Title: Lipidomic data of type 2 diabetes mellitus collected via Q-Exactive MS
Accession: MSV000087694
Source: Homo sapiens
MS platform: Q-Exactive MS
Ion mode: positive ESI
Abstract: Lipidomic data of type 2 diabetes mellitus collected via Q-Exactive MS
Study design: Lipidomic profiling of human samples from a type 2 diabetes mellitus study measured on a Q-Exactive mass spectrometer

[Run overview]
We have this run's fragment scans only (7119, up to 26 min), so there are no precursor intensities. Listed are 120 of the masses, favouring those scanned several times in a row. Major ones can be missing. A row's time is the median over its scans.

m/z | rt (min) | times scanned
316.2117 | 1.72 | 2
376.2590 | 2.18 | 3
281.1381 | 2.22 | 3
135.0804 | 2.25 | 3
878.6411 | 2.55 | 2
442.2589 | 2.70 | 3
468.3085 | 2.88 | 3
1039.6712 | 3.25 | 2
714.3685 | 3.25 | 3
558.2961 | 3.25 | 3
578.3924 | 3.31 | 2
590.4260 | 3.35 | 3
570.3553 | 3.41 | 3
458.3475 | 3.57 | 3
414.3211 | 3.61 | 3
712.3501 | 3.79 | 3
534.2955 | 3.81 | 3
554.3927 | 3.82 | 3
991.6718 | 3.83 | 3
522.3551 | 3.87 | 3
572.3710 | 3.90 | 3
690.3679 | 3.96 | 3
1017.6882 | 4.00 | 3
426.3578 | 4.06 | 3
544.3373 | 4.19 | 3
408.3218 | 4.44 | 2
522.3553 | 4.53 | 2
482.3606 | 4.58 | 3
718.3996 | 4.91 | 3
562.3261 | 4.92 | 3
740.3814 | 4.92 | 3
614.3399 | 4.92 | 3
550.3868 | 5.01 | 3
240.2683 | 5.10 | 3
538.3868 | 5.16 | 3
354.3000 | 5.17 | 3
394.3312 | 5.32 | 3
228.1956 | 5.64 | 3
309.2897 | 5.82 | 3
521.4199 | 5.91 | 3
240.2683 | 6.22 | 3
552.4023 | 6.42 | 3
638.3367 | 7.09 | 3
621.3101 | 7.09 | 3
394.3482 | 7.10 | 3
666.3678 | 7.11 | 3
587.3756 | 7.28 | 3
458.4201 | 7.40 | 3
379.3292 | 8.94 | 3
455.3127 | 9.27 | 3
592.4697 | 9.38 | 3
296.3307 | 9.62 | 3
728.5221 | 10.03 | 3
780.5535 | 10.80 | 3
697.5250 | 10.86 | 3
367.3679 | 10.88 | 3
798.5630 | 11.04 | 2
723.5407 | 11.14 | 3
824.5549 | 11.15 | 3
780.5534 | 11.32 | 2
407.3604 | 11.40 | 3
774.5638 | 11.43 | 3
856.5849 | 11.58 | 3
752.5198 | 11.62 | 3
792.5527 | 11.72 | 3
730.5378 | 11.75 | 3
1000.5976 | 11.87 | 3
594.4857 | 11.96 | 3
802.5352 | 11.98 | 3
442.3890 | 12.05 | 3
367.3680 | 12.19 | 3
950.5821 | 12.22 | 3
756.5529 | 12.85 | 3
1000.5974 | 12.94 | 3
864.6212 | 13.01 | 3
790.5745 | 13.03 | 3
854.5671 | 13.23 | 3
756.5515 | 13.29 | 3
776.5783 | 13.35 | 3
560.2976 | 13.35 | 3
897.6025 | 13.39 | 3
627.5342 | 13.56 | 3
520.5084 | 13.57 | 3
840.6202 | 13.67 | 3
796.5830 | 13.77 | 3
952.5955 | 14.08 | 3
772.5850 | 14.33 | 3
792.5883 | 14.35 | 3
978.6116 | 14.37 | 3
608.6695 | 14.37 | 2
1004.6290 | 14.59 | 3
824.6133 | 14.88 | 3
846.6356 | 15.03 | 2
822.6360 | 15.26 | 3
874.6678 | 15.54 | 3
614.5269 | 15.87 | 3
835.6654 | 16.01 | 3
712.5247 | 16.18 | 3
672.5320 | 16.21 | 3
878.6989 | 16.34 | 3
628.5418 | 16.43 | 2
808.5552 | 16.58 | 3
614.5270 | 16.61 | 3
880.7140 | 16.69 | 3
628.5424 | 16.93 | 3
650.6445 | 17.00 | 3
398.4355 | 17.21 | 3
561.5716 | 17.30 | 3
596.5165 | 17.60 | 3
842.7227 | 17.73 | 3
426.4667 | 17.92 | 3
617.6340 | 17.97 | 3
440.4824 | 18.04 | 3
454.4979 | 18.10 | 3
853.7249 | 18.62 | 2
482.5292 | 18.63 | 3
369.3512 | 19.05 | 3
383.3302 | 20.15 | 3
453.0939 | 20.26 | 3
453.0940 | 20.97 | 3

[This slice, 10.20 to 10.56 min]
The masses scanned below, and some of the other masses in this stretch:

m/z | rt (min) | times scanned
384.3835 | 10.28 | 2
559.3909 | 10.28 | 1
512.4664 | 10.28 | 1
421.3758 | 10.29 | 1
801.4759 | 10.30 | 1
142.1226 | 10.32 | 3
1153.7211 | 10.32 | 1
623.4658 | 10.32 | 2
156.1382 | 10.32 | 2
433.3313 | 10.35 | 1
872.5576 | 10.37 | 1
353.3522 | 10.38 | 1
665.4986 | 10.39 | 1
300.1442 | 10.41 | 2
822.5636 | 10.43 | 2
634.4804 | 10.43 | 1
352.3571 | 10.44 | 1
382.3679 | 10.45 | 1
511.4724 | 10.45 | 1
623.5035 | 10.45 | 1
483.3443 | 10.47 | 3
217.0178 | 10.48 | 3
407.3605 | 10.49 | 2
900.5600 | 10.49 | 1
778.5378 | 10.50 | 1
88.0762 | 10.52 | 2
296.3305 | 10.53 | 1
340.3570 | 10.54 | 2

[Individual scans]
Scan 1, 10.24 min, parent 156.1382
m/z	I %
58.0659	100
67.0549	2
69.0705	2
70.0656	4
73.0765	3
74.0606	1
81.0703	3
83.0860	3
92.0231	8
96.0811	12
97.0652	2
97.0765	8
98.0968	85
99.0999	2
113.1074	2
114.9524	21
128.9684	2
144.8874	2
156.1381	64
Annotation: Fragment formulas: 98.0968 C6H12N+, 96.0811 C6H10N+, 58.0659 C3H8N+. Tentatively Triacetonamine, CC1(C)CC(=O)CC(C)(C)N1 (C9H17NO, [M+H]+).
Candidates for C9H17NO [M+H]+, with the chance of each: Triacetonamine, CC1(C)CC(=O)CC(C)(C)N1, p=0.66 | other, p=0.34

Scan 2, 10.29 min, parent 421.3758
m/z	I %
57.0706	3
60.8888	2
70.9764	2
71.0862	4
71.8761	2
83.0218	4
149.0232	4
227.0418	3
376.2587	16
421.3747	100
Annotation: Fragments with one fitting formula: 71.0862 C5H11+, 57.0706 C4H9+.

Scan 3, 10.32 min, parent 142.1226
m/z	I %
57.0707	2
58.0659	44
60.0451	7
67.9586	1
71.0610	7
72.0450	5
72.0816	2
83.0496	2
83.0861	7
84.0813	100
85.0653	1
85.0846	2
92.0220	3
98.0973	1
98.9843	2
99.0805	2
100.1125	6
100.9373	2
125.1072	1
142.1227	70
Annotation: C8H16NO+; most likely C8H15NO as [M+H]+. No structure assigned.

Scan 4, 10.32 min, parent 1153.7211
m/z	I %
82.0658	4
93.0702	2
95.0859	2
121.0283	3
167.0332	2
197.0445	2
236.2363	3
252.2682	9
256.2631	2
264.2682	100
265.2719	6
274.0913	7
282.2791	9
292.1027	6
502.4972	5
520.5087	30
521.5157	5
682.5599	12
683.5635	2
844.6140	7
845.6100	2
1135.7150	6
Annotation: Composition C57H105N2O21+; not identified further.

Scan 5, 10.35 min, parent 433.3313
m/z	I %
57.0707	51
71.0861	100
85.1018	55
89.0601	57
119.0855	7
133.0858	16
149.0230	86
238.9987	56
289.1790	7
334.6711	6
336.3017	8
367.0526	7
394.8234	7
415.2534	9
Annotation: Peaks explained: 149.0230 C8H5O3+, 71.0861 C5H11+. C27H45O4+; most likely C27H44O4 as [M+H]+. No structure assigned. Class: Benzene and substituted derivatives.
Candidates for C27H44O4 [M+H]+, with the chance of each: CC(C)CCCCCCCOC(=O)c1ccccc1C(=O)OCCCCCCC(C)C, p=0.14 | 2-O-decyl 1-O-nonyl benzene-1,2-dicarboxylate, CCCCCCCCCCOC(=O)c1ccccc1C(=O)OCCCCCCCCC, p=0.09 | other, p=0.77

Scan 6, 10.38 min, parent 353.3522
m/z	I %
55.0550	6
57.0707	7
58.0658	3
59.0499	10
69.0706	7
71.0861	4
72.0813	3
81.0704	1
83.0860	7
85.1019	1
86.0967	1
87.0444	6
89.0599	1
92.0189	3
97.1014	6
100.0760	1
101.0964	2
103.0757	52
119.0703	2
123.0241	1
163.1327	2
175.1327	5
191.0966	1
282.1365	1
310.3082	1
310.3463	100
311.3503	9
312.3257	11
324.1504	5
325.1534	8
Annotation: Losses from the precursor: HNCO to 310.3463. Best ion formula, uncertain: C22H45N2O+. Another ion of the same compound would help confirm this.

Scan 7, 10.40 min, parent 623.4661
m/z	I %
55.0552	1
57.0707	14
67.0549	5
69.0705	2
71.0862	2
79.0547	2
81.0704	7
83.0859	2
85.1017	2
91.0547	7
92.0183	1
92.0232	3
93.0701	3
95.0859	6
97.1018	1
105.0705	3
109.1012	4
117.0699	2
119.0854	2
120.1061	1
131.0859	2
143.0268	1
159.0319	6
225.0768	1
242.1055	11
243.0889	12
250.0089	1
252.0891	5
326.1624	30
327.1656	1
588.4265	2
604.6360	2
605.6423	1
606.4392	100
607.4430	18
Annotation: Fragments with one fitting formula: 95.0859 C7H11+, 91.0547 C7H7+, 81.0704 C6H9+.

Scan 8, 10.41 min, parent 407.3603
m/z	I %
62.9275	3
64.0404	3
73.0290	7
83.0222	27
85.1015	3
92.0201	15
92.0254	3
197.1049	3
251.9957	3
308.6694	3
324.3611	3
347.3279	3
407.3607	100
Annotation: Fragments with one fitting formula: 85.1015 C6H13+, 73.0290 C3H5O2+.

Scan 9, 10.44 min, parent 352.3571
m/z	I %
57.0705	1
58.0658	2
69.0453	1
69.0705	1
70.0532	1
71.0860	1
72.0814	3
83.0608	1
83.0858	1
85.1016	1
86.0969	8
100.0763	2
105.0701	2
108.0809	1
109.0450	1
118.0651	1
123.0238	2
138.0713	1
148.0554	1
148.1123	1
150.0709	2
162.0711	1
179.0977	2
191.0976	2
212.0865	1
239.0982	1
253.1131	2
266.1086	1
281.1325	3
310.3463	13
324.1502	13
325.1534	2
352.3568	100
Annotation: Fragments with one fitting formula: 105.0701 C8H9+, 100.0763 C5H10NO+, 86.0969 C5H12N+, 72.0814 C4H10N+, 57.0705 C4H9+. Possible markers: 86.0969 (leucine or isoleucine immonium).

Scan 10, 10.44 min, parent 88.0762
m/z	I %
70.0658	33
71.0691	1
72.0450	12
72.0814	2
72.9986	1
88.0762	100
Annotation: Losses from the precursor: H2O to 70.0658. C4H10NO+; most likely C4H9NO as [M+H]+. No structure assigned.

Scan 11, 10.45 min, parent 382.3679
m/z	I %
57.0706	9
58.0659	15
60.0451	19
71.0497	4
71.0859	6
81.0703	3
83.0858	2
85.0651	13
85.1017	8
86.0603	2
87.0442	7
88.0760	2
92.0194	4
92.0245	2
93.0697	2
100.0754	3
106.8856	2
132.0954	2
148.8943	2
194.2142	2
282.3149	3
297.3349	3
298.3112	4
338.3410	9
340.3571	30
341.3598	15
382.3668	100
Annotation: Best ion formula, uncertain: C24H48NO2+.

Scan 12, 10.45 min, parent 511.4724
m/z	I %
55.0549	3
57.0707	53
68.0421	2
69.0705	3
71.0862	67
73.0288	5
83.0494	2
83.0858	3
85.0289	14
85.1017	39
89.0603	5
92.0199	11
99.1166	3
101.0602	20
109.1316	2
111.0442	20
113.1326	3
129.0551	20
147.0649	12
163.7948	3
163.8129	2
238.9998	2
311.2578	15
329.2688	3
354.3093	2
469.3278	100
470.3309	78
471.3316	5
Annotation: Composition C32H63O4+; not identified further. Class: Fatty Acyls.

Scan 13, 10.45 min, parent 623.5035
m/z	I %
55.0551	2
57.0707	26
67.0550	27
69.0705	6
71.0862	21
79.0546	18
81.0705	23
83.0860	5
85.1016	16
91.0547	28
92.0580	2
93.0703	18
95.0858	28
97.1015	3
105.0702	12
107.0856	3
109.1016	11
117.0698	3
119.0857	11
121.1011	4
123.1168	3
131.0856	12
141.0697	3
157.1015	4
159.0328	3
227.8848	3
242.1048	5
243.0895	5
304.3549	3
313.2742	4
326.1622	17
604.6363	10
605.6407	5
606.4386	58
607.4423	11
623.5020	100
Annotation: Fragment formulas: 95.0858 C7H11+, 91.0547 C7H7+, 81.0705 C6H9+, 71.0862 C5H11+, 67.0550 C5H7+, 57.0707 C4H9+. Composition C41H67O4+; not identified further. Class: Glycerolipids.

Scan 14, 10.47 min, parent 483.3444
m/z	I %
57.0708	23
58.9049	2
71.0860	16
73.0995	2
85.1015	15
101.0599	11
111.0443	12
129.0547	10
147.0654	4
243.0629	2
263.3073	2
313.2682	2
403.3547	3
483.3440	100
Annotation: C29H48NaO4+; most likely C29H48O4 as [M+Na]+. No structure assigned. Class: Benzene and substituted derivatives. Another ion of the same compound would help confirm this.

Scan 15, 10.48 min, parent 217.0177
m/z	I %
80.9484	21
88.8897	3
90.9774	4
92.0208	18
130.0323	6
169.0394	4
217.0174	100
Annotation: Reads as inorganic or metal-containing ion. This scan alone may not settle the call.

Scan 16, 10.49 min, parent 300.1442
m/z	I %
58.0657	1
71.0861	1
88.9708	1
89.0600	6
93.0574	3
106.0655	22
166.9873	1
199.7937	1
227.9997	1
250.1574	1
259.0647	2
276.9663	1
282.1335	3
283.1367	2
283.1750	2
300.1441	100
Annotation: Losses from the precursor: H2O to 282.1335. Fragments with one fitting formula: 106.0655 C7H8N+, 89.0600 C4H9O2+, 71.0861 C5H11+, 58.0657 C3H8N+. Possible markers: 89.0600 (polyethylene glycol unit). Formula candidates: C14H22NO6+ 0.91. The first would be C14H21NO6 as [M+H]+.

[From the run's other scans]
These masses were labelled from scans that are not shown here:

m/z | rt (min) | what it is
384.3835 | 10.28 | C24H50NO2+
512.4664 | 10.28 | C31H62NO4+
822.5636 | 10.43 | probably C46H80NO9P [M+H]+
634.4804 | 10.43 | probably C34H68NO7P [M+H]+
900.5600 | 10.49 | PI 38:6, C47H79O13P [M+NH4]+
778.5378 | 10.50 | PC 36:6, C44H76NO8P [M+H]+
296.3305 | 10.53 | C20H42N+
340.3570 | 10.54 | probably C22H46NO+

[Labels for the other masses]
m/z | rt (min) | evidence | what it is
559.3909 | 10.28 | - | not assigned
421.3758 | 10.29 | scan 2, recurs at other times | not assigned (perhaps background, or a peak's tail)
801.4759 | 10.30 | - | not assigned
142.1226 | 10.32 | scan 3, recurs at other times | probably C8H15NO [M+H]+ (perhaps background, or a peak's tail)
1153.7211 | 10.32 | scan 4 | probably C57H105N2O21+
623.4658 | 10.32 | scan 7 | not assigned
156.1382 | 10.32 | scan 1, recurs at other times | tentatively Triacetonamine, C9H17NO [M+H]+, usually a lab contaminant (perhaps background, or a peak's tail)
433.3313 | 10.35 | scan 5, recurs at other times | probably C27H44O4 [M+H]+ (perhaps background, or a peak's tail)
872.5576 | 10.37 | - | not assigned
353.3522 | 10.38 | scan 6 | tentatively C22H45N2O+
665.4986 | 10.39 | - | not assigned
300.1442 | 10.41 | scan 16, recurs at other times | not assigned (perhaps background, or a peak's tail)
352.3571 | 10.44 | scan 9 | not assigned
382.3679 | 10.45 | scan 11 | tentatively C24H48NO2+
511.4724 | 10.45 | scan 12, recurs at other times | C32H63O4+ (perhaps background, or a peak's tail)
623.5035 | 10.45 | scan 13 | C41H67O4+
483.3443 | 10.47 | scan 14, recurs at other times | probably C29H48O4 [M+Na]+ (perhaps background, or a peak's tail)
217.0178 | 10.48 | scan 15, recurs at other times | probably an inorganic or metal-containing ion (perhaps background, or a peak's tail)
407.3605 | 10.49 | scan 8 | not assigned
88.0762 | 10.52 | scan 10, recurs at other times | probably C4H9NO [M+H]+ (perhaps background, or a peak's tail)